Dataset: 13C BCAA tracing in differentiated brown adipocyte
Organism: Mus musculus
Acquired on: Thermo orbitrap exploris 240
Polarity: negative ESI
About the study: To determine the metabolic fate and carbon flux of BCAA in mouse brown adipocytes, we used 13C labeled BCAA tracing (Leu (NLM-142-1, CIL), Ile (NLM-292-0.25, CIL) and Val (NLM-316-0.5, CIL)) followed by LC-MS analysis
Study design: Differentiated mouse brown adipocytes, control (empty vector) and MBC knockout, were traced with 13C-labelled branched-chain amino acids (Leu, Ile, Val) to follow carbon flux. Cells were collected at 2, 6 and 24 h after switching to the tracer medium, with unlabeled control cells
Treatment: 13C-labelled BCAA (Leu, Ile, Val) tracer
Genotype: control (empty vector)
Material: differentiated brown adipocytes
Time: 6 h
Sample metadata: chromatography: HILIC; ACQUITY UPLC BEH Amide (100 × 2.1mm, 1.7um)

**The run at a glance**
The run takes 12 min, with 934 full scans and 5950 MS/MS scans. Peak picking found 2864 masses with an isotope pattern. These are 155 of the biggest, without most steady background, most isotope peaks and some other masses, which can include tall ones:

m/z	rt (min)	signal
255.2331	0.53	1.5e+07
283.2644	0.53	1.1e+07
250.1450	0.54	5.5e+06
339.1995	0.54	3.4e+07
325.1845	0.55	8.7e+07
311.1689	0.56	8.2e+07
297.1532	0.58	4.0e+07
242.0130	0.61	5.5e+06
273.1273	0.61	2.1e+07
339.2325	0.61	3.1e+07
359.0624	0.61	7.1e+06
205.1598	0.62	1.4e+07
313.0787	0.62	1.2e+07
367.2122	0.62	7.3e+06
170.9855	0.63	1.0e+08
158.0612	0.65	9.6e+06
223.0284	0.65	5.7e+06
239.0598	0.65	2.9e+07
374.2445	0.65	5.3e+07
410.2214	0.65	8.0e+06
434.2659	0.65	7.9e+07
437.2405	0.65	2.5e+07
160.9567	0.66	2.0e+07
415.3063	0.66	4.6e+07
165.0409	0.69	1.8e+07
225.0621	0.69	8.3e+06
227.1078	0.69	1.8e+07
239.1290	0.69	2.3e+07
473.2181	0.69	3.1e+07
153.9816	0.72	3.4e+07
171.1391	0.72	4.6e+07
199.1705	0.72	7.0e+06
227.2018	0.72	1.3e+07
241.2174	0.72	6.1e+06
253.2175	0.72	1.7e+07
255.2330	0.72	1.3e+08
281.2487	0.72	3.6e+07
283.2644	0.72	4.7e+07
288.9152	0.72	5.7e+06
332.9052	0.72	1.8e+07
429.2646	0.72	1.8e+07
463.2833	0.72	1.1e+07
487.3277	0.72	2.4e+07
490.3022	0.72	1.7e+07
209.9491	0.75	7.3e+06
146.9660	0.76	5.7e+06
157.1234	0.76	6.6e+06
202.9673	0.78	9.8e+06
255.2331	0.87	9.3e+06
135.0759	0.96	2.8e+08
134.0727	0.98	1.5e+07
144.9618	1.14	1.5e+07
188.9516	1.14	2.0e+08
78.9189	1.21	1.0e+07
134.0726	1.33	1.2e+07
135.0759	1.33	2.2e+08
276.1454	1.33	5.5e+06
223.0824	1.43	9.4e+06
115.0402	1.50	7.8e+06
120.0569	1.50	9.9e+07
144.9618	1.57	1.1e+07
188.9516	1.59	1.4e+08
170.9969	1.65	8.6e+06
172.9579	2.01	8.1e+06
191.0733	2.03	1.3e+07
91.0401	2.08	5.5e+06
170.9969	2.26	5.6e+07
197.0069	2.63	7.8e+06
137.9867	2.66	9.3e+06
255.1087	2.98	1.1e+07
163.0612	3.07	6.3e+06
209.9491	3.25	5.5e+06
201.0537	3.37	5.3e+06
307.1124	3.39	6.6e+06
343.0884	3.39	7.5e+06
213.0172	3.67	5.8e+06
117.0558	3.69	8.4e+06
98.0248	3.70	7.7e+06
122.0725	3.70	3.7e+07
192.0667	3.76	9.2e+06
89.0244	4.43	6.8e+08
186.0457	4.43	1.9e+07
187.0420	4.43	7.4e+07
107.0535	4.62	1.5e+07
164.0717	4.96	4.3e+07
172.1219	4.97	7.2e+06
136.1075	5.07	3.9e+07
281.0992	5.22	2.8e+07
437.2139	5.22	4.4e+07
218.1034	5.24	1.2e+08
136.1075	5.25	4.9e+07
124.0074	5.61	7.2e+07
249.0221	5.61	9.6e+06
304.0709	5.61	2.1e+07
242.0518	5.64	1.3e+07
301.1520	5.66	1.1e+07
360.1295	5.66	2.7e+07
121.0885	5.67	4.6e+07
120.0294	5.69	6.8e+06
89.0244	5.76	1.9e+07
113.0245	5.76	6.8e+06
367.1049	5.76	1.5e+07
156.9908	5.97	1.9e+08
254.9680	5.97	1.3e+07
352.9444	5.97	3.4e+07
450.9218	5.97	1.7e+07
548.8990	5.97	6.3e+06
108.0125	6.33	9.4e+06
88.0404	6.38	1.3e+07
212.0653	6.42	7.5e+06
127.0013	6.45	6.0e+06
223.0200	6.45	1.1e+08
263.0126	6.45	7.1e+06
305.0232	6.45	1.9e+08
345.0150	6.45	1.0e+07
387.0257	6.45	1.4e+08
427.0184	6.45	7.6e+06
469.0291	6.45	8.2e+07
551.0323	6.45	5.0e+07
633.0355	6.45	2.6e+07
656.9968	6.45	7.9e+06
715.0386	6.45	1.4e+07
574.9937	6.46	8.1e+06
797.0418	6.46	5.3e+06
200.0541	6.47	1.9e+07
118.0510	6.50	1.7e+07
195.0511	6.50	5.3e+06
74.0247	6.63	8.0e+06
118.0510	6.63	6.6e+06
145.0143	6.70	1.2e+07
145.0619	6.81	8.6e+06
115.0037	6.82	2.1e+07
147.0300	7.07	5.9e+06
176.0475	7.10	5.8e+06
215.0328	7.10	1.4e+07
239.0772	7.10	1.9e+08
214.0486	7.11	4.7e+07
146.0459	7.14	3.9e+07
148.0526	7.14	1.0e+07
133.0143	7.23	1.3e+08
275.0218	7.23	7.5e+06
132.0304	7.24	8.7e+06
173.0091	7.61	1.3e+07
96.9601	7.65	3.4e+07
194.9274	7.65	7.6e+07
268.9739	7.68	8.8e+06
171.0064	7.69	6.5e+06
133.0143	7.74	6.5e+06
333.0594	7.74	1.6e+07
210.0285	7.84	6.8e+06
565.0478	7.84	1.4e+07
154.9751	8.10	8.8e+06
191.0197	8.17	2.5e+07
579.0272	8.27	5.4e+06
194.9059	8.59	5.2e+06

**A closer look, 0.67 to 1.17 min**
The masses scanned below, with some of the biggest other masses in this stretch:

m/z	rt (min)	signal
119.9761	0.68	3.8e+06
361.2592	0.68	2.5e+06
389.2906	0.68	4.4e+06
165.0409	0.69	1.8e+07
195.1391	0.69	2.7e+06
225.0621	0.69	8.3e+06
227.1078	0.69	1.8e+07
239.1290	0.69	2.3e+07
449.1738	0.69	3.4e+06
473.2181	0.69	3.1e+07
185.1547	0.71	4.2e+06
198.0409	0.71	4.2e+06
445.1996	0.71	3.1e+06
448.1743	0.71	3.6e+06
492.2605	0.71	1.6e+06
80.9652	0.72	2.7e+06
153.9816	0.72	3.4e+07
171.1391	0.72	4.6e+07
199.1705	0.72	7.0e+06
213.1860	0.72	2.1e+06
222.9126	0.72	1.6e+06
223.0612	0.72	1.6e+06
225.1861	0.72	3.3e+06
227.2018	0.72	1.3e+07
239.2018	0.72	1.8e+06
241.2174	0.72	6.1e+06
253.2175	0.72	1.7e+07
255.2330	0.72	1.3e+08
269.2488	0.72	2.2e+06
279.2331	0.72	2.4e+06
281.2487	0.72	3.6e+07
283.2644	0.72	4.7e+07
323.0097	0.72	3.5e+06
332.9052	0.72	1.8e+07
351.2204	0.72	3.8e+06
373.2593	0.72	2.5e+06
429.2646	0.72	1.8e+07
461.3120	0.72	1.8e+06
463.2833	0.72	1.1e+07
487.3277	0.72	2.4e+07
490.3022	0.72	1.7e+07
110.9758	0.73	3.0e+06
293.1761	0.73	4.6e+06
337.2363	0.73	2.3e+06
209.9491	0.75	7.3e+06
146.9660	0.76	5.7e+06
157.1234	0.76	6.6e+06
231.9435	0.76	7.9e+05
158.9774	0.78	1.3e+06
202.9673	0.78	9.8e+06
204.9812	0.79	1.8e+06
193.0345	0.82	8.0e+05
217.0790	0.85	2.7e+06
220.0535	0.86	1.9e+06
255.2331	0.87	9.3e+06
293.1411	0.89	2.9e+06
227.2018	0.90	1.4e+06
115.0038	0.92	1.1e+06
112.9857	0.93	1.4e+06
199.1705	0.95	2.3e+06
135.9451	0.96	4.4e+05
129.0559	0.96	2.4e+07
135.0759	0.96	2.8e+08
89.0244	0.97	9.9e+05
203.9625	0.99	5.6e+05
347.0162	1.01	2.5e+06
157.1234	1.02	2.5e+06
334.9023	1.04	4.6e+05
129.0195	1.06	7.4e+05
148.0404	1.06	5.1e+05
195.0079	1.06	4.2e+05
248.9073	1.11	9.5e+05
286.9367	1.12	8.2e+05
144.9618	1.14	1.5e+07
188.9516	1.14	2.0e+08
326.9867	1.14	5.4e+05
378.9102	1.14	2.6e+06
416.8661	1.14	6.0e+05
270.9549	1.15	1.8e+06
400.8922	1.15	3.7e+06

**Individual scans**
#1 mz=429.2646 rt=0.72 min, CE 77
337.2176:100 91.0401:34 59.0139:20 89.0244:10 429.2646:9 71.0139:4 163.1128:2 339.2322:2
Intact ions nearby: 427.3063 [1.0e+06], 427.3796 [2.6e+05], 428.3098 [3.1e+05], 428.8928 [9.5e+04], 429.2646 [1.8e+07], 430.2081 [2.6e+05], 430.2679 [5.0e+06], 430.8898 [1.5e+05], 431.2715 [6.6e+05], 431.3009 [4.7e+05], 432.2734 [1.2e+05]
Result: Ion formula probably C26H37O5-.
Peak formulas, by exact mass: 59.0139 = C2H3O2- | 71.0139 = C3H3O2- | 89.0244 = C3H5O3- | 91.0401 = C3H7O3- | 337.2176 = C23H29O2- | 429.2646 = C26H37O5- precursor

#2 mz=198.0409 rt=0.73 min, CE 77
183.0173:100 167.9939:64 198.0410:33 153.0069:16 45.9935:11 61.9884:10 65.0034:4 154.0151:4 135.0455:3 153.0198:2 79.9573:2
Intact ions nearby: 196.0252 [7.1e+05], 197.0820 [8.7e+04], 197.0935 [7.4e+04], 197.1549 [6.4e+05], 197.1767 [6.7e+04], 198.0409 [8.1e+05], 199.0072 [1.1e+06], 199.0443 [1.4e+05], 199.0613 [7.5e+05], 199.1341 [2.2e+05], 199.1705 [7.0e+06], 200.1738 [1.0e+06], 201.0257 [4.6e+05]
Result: The ion is C8H8NO5-.
Peak formulas, by exact mass: 65.0034 = C4HO- | 183.0173 = C7H5NO5-• | 198.0410 = C8H8NO5- precursor

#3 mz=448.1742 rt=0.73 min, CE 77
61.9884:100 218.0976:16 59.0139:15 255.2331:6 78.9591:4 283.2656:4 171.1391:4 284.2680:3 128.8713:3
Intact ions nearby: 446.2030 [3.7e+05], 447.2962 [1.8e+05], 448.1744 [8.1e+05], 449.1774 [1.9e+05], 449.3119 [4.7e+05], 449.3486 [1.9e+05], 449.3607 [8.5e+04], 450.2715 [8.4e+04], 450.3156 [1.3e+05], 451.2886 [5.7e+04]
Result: The ion is best explained as C19H31NO9P-.
Peak formulas, by exact mass: 59.0139 = C2H3O2- | 78.9591 = O3P- | 218.0976 = C16H12N- | 255.2331 = C16H31O2-

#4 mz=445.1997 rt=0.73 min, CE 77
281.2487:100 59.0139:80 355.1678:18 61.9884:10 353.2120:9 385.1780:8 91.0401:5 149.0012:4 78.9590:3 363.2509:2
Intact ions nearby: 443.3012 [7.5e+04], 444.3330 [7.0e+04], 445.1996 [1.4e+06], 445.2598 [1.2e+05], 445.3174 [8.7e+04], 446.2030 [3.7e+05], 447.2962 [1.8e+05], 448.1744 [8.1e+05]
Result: Formula only (level 4): C21H35O8P, [M-H]-.
Peak formulas, by exact mass: 59.0139 = C2H3O2- | 91.0401 = C3H7O3- | 149.0012 = C4H6O4P- | 281.2487 = C18H33O2- | 355.1678 = C18H28O5P- | 385.1780 = C19H30O6P-

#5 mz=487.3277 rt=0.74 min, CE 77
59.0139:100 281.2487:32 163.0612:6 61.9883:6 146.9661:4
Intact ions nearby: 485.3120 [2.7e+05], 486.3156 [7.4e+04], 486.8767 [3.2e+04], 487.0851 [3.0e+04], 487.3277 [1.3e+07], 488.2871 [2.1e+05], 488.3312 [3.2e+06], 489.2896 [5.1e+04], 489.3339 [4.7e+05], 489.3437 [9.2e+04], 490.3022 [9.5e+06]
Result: Ion formula probably C26H47O8-.
Peak formulas, by exact mass: 59.0139 = C2H3O2- | 163.0612 = C6H11O5- | 281.2487 = C18H33O2-

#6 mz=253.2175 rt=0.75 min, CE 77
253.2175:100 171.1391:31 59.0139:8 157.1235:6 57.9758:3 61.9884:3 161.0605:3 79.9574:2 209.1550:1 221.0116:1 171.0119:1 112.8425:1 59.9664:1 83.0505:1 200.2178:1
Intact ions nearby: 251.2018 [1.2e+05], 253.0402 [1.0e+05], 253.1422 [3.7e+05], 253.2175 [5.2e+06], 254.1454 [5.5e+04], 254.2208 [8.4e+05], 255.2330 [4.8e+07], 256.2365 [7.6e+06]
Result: The ion is C16H29O2-. Class: Fatty Acyls.
Peak formulas, by exact mass: 59.0139 = C2H3O2- | 157.1235 = C9H17O2- | 171.1391 = C10H19O2- | 209.1550 = C13H21O2- | 253.2175 = C16H29O2- precursor

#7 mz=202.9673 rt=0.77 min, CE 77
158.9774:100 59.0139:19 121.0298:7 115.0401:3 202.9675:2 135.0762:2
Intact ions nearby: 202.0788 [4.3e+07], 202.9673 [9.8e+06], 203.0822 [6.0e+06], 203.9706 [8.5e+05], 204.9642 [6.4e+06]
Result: C8H5Cl2O2-; most likely C8H6Cl2O2 as [M-H]-. No structure assigned.
Peak formulas, by exact mass: 59.0139 = C2H3O2- | 121.0298 = C7H5O2- | 158.9774 = C7H5Cl2- | 202.9675 = C8H5Cl2O2- precursor

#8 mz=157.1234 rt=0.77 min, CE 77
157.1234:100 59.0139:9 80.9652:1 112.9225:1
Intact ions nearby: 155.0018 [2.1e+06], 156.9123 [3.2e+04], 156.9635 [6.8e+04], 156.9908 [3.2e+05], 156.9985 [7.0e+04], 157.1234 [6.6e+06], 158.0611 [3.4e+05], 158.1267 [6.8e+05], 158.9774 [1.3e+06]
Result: C9H17O2-; most likely C9H18O2 as [M-H]-. No structure assigned.
Candidates for C9H18O2 [M-H]-, with the chance of each: Heptyl acetate, CCCCCCCOC(C)=O 0.11 | other 0.89
Peak formulas, by exact mass: 59.0139 = C2H3O2- | 157.1234 = C9H17O2- precursor

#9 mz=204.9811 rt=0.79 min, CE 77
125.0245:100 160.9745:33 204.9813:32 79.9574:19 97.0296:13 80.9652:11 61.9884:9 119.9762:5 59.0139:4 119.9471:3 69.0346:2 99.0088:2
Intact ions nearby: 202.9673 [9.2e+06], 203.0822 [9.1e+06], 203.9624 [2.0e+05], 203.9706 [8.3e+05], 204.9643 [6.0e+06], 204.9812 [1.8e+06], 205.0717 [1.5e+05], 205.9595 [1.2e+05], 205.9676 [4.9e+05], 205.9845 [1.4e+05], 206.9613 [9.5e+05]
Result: The ion is C6H5O6S-. Class: Organic sulfuric acids and derivatives.
Peak formulas, by exact mass: 80.9652 = HO3S- | 97.0296 = C5H5O2- | 125.0245 = C6H5O3- | 204.9813 = C6H5O6S- precursor

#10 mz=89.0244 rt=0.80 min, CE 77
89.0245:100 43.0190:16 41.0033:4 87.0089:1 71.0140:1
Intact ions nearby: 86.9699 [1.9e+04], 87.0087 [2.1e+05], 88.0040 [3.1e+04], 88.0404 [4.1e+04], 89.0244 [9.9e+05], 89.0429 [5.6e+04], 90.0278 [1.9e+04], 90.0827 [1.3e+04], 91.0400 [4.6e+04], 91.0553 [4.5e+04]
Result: The ion is C3H5O3-.
Peak formulas, by exact mass: 41.0033 = C2HO- | 43.0190 = C2H3O- | 71.0140 = C3H3O2- | 89.0245 = C3H5O3- precursor

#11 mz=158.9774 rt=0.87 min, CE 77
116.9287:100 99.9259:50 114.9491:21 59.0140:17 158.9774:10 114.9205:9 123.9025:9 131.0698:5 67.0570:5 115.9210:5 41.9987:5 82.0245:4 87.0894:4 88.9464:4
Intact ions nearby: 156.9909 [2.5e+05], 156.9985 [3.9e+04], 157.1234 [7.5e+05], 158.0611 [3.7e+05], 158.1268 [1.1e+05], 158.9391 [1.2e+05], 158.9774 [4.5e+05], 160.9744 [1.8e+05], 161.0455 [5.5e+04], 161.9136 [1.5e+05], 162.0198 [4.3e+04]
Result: The ion is C7H5Cl2-. Possibly formed in the source. Much of the strong signal is not assigned to this ion.

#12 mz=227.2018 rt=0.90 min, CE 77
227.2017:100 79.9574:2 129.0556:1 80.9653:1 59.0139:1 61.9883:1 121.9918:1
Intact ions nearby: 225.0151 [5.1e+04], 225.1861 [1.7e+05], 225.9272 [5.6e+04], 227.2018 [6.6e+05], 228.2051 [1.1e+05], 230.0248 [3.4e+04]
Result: The ion is C14H27O2-.

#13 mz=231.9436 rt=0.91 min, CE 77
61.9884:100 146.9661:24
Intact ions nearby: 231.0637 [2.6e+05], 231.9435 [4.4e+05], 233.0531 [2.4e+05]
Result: Likely inorganic or metal-containing ion.

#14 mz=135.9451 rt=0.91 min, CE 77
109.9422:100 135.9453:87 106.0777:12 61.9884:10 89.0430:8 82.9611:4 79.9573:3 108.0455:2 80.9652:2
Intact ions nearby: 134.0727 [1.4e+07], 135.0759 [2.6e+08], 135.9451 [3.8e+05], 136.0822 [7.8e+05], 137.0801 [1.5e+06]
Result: Likely inorganic or metal-containing ion. The spectrum may be mixed.

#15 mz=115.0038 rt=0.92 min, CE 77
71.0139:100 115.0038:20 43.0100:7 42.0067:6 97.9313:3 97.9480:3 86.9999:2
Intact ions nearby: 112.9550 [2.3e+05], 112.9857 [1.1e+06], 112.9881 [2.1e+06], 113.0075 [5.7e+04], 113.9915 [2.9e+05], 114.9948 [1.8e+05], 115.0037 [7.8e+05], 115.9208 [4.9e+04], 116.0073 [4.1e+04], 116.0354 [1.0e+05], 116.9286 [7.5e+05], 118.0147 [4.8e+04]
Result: The ion is C4H3O4-.
Peak formulas, by exact mass: 71.0139 = C3H3O2- | 115.0038 = C4H3O4- precursor

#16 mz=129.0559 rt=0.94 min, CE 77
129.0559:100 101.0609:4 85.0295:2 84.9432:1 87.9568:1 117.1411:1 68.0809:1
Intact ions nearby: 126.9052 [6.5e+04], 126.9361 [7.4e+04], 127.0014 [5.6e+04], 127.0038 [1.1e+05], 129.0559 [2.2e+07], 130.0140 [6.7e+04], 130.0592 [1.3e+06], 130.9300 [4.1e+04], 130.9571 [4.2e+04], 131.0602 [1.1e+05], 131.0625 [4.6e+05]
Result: C6H9O3-; most likely C6H10O3 as [M-H]-. No structure assigned.
Candidates for C6H10O3 [M-H]-, with the chance of each: 2-Oxohexanoic acid, CCCCC(=O)C(=O)O 0.38 | 4-methyl-2-oxopentanoic acid, CC(C)CC(=O)C(=O)O 0.10 | 3,3-dimethyl-2-oxobutanoic acid, CC(C)(C)C(=O)C(=O)O 0.07 | other 0.45
Peak formulas, by exact mass: 85.0295 = C4H5O2- | 101.0609 = C5H9O2- | 129.0559 = C6H9O3- precursor

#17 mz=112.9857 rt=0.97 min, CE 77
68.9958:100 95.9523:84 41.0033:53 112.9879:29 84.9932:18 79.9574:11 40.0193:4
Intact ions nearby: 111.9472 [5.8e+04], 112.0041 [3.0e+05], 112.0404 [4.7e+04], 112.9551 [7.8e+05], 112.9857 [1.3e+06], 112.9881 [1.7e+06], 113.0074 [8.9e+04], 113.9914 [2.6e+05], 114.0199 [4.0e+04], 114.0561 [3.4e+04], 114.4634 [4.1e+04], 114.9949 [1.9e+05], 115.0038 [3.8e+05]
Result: Neutral losses: CO2 to 68.9958. By mass alone: 41.0033 C2HO-. The spectrum may be mixed.

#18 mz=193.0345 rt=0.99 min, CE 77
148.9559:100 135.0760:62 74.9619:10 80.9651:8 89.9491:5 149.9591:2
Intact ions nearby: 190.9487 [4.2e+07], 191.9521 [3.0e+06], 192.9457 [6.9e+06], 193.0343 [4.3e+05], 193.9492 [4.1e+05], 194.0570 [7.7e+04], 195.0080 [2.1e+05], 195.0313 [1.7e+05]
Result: Likely inorganic or metal-containing ion. The spectrum may be mixed.

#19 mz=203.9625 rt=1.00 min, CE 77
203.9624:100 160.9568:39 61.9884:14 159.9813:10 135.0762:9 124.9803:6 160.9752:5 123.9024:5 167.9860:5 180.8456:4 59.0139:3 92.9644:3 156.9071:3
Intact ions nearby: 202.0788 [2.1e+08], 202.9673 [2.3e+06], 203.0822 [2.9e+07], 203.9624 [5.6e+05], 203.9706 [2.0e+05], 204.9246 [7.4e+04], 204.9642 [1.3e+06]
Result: Neutral losses: HCl to 167.9860, HNCO to 160.9568.

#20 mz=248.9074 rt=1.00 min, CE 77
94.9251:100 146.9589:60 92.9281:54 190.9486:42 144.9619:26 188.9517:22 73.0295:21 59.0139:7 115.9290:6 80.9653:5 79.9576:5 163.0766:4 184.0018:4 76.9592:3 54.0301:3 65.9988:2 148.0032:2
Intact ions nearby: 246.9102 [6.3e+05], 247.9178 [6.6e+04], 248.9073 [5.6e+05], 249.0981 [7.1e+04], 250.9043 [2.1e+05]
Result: Likely inorganic or metal-containing ion.

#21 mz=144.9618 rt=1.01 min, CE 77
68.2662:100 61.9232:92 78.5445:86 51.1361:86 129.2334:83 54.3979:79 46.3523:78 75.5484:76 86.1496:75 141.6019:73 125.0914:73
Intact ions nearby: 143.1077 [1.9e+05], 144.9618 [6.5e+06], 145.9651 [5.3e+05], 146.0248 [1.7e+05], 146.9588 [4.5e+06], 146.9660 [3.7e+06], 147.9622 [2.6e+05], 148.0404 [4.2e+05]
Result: The ion is C6H3Cl2-. Possibly formed in the source. Much of the strong signal is not assigned to this ion.

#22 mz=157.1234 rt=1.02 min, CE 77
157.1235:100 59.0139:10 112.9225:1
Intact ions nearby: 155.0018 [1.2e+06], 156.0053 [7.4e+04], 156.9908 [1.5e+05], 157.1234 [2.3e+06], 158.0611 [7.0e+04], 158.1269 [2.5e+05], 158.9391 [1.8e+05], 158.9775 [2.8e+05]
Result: C9H17O2-; most likely C9H18O2 as [M-H]-. No structure assigned.
Candidates for C9H18O2 [M-H]-, with the chance of each: 3-ethyl-3,4-dimethylpentanoic acid, CCC(C)(CC(=O)O)C(C)C 0.04 | 3,5,5-trimethyl-hexanoic acid, CC(CC(=O)O)CC(C)(C)C 0.04 | Heptyl acetate, CCCCCCCOC(C)=O 0.04 | other 0.88
Peak formulas, by exact mass: 59.0139 = C2H3O2- | 157.1235 = C9H17O2- precursor

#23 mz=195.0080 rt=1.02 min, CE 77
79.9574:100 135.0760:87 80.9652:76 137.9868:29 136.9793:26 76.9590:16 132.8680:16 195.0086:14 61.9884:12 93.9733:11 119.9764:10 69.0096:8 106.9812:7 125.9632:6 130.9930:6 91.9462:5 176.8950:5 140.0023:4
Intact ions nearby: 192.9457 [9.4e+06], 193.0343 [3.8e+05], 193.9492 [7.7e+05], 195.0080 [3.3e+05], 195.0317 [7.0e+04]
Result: The ion is C4H7N2O5S-.
Peak formulas, by exact mass: 69.0096 = C2HN2O- | 80.9652 = HO3S- | 106.9812 = C2H3O3S- | 119.9764 = C2H2NO3S- | 130.9930 = C3H3N2O2S- | 137.9868 = C2H4NO4S- | 140.0023 = C2H6NO4S- | 195.0086 = C4H7N2O5S- precursor

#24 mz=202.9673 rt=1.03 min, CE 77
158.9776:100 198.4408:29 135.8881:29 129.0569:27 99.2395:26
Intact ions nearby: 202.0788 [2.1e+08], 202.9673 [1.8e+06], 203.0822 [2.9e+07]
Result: Ion formula probably C8H5Cl2O2-. Much of the strong signal is not assigned to this ion. The spectrum may be mixed.

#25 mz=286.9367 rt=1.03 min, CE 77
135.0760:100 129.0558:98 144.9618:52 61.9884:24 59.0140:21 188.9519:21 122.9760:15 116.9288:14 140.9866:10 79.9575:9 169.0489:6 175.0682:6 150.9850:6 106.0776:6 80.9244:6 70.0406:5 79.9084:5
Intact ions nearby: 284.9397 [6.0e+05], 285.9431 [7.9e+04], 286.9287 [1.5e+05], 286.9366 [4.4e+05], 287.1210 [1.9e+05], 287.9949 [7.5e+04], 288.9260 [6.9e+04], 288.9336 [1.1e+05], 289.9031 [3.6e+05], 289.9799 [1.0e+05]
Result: Likely inorganic or metal-containing ion. A better scan would help confirm this.

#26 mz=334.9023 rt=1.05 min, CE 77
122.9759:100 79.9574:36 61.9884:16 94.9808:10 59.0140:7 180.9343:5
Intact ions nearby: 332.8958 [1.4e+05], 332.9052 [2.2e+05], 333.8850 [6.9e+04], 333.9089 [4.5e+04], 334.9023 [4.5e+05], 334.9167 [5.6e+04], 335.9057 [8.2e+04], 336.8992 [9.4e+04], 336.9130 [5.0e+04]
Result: Likely inorganic or metal-containing ion.

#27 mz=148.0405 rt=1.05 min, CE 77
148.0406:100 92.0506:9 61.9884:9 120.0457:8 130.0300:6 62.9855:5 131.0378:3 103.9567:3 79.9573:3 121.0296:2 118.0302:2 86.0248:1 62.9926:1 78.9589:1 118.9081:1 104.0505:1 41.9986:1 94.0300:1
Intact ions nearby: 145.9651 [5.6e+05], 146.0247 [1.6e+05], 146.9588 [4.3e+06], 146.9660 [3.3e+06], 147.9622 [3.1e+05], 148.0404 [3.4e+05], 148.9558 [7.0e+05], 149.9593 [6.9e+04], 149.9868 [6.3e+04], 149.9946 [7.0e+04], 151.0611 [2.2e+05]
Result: The ion is C8H6NO2-. Class: Indoles and derivatives.
Peak formulas, by exact mass: 41.9986 = CNO- | 92.0506 = C6H6N- | 94.0300 = C5H4NO- | 104.0505 = C7H6N- | 118.0302 = C7H4NO- | 120.0457 = C7H6NO- | 121.0296 = C7H5O2- | 131.0378 = C8H5NO-• | 148.0406 = C8H6NO2- precursor

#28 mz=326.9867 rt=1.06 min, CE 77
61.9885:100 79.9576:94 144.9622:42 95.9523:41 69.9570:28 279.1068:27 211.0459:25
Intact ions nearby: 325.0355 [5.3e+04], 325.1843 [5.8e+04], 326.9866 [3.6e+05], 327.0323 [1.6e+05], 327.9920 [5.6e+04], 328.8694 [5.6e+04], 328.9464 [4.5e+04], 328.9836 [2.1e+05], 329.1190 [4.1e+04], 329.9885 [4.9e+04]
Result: Likely inorganic or metal-containing ion.

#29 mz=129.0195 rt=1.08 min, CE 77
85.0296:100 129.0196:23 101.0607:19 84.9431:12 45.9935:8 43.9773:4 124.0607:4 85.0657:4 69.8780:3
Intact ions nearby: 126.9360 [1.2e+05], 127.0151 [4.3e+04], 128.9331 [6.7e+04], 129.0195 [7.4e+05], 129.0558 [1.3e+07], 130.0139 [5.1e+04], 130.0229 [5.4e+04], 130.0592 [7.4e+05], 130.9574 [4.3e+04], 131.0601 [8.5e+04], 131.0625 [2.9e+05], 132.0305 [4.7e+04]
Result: C5H5O4-; most likely C5H6O4 as [M-H]-. No structure assigned.
Candidates for C5H6O4 [M-H]-, with the chance of each: Itaconic acid, C=C(CC(=O)O)C(=O)O 0.34 | other 0.66
Peak formulas, by exact mass: 85.0296 = C4H5O2- | 129.0196 = C5H5O4- precursor

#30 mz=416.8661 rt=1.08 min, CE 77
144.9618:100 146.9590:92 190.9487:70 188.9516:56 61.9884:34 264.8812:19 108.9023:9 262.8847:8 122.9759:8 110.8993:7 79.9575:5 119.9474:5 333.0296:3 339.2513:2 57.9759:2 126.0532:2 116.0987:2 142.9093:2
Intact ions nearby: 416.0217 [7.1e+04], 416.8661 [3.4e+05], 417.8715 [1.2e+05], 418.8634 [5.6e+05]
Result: Likely inorganic or metal-containing ion.

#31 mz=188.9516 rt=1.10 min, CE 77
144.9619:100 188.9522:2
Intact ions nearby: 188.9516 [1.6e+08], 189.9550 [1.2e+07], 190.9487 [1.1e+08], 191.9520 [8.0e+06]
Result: C7H3Cl2O2-; most likely C7H4Cl2O2 as [M-H]-. No structure assigned.
Candidates for C7H4Cl2O2 [M-H]-, with the chance of each: 2,4-Dichlorobenzoic acid, O=C(O)c1ccc(Cl)cc1Cl 0.41 | 3,4-dichlorobenzoic acid, O=C(O)c1ccc(Cl)c(Cl)c1 0.14 | 2,5-dichlorobenzoic acid, O=C(O)c1cc(Cl)ccc1Cl 0.13 | other 0.32
Peak formulas, by exact mass: 144.9619 = C6H3Cl2- | 188.9522 = C7H3Cl2O2- precursor

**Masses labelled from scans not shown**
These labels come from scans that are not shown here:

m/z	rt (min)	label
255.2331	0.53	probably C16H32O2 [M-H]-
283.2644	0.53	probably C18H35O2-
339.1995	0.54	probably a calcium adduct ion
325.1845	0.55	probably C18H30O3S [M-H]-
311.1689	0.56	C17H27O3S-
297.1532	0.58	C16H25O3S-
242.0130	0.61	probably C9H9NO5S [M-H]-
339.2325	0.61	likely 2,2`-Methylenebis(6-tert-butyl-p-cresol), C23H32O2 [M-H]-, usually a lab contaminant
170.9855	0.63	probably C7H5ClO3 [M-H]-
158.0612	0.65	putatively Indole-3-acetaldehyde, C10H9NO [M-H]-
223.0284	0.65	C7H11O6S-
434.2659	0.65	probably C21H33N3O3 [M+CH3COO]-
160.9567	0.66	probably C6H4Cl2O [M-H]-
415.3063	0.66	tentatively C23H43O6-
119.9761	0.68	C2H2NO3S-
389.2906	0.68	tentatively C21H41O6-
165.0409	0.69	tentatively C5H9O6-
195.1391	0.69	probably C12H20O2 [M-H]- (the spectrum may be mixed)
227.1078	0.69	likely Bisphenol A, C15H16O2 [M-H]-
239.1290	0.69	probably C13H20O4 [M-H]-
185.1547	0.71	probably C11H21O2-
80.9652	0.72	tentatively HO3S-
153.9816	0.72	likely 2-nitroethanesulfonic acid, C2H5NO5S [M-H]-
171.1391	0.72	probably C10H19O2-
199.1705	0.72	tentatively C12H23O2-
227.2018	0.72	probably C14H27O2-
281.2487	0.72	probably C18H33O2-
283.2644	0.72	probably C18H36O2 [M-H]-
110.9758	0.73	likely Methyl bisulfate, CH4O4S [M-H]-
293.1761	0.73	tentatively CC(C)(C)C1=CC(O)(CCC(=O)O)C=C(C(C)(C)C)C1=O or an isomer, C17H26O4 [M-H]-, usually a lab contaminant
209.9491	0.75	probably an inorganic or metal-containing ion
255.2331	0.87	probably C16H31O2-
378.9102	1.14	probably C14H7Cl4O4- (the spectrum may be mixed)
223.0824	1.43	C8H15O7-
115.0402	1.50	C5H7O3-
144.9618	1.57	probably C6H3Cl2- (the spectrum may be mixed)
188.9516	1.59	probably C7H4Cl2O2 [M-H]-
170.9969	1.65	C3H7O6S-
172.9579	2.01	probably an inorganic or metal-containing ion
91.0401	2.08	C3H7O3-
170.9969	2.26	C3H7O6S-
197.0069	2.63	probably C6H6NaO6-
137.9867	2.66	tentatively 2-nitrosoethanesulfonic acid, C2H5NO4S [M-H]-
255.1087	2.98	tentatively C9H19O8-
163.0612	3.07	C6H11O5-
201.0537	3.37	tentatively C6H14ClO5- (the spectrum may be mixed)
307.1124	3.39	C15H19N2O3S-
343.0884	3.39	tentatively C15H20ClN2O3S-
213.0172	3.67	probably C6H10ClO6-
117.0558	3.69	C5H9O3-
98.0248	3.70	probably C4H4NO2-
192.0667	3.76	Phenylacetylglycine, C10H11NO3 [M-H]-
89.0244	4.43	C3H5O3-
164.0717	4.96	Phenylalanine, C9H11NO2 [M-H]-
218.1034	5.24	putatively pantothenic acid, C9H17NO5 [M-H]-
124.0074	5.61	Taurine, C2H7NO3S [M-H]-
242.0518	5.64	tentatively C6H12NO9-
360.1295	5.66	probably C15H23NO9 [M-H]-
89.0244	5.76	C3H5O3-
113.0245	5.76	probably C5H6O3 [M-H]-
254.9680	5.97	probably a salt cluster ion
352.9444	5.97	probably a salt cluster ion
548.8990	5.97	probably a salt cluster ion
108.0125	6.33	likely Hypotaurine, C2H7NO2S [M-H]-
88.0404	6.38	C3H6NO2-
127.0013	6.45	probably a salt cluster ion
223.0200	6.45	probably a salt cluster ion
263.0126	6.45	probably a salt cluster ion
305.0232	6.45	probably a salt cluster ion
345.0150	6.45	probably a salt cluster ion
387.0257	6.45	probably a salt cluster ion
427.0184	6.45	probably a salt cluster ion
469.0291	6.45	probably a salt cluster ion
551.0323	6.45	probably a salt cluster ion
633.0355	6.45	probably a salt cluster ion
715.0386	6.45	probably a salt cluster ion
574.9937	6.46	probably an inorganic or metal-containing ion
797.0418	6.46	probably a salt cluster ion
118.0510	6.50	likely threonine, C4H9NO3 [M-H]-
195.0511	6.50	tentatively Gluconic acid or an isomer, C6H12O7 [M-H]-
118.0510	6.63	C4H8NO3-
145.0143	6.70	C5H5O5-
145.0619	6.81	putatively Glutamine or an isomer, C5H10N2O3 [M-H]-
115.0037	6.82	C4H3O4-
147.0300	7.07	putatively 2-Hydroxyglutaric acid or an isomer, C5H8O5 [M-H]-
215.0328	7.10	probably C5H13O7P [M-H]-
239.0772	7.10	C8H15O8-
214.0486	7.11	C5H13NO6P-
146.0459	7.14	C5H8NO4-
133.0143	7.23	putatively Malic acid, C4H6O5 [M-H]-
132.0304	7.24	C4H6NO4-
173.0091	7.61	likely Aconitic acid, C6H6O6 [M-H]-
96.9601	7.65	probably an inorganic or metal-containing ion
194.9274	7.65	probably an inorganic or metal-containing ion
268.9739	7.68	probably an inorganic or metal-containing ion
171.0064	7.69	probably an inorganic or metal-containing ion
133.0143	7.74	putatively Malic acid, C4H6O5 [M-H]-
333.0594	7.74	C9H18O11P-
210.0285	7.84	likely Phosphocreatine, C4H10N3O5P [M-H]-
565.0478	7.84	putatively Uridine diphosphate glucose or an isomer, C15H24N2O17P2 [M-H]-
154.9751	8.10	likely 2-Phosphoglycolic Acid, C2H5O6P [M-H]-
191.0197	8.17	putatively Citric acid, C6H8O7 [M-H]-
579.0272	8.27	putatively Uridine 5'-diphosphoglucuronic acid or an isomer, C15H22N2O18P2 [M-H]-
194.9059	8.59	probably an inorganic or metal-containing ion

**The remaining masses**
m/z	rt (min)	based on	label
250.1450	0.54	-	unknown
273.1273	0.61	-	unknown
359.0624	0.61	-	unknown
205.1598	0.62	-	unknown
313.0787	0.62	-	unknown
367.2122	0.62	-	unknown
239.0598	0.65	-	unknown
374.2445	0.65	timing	probably [M-H]- of the molecule that gives 434.2659 (C21H33N3O3)
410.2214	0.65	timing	probably [M+Cl]- of the molecule that gives 434.2659 (C21H33N3O3)
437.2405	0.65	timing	probably [M+NO3]- of the molecule that gives 434.2659 (C21H33N3O3)
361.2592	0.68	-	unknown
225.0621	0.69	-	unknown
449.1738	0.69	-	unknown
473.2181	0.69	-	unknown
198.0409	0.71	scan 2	C8H8NO5-
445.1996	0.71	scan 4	probably C21H35O8P [M-H]-
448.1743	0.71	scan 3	C19H31NO9P-
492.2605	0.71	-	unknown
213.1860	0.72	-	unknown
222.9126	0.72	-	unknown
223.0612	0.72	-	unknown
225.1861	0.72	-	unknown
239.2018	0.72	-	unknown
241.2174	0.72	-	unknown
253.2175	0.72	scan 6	C16H29O2-
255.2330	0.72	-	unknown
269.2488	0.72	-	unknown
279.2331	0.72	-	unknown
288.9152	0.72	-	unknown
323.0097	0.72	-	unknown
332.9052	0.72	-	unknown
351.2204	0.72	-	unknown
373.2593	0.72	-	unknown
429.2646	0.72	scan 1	tentatively C26H37O5-
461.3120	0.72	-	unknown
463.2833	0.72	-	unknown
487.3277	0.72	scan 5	tentatively C26H47O8-
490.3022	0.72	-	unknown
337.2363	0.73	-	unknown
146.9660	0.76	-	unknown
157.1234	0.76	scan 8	probably C9H18O2 [M-H]-
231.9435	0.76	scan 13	probably an inorganic or metal-containing ion
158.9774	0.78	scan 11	probably C7H5Cl2- (the spectrum may be mixed)
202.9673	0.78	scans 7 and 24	probably C8H6Cl2O2 [M-H]-
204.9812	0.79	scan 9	C6H5O6S-
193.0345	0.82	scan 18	probably an inorganic or metal-containing ion
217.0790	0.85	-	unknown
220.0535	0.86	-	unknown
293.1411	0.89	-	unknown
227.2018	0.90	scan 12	probably C14H27O2-
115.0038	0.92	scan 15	C4H3O4-
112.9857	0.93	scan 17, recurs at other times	unknown (perhaps background, or a peak's tail)
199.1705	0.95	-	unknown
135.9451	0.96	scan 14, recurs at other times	probably an inorganic or metal-containing ion (perhaps background, or a peak's tail)
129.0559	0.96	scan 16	probably C6H10O3 [M-H]-
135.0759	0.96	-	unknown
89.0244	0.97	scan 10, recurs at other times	C3H5O3- (perhaps background, or a peak's tail)
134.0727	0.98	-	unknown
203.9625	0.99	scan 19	unknown
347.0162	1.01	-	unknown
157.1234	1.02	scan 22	probably C9H18O2 [M-H]-
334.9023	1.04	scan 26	probably an inorganic or metal-containing ion
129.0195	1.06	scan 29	probably C5H6O4 [M-H]-
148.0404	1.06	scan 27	C8H6NO2-
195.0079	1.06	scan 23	C4H7N2O5S-
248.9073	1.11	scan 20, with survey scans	probably an isotope peak of 246.9103
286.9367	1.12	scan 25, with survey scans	probably an isotope peak of 284.9397
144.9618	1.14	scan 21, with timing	C6H3Cl2-, probably an in-source fragment of the molecule that gives 188.9516 (C7H4Cl2O2)
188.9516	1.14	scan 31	probably C7H4Cl2O2 [M-H]-
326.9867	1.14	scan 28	probably an inorganic or metal-containing ion
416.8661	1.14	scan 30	probably an inorganic or metal-containing ion
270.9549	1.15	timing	probably [M-H+CH3COONa]- of the molecule that gives 188.9516 (C7H4Cl2O2)
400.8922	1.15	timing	probably [2M+Na-2H]- of the molecule that gives 188.9516 (C7H4Cl2O2)
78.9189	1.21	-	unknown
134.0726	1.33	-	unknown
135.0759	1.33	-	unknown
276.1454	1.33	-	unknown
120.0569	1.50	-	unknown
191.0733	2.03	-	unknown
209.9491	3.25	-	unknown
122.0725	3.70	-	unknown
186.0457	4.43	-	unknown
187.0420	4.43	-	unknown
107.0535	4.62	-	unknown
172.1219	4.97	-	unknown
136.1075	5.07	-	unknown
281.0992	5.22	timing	probably [M+NO3]- of the molecule that gives 218.1034 (putatively pantothenic acid)
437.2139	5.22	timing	probably [2M-H]- of the molecule that gives 218.1034 (putatively pantothenic acid)
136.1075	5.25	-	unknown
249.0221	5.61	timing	probably [2M-H]- of the molecule that gives 124.0074 (Taurine)
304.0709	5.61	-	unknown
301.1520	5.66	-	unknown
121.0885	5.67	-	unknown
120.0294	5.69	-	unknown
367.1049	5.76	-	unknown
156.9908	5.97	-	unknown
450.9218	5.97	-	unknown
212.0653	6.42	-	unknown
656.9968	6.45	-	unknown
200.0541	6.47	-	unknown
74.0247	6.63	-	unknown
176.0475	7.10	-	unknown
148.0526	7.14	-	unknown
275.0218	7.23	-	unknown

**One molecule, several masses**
- At 0.65 min, 4 masses probably come from one molecule, C21H33N3O3: 434.2659 [M+CH3COO]-, 374.2445 [M-H]-, 410.2214 [M+Cl]- and 437.2405 [M+NO3]-.
- At 1.14 min, 4 masses probably come from one molecule, C7H4Cl2O2: 188.9516 [M-H]-, 270.9549 [M-H+CH3COONa]-, 400.8922 [2M+Na-2H]- and 144.9618 fragment.
- At 5.24 min, 3 masses probably come from one molecule, putatively pantothenic acid (C9H17NO5): 218.1034 [M-H]-, 281.0992 [M+NO3]- and 437.2139 [2M-H]-.
- At 5.61 min, 2 masses probably come from one molecule, Taurine (C2H7NO3S): 124.0074 [M-H]- and 249.0221 [2M-H]-.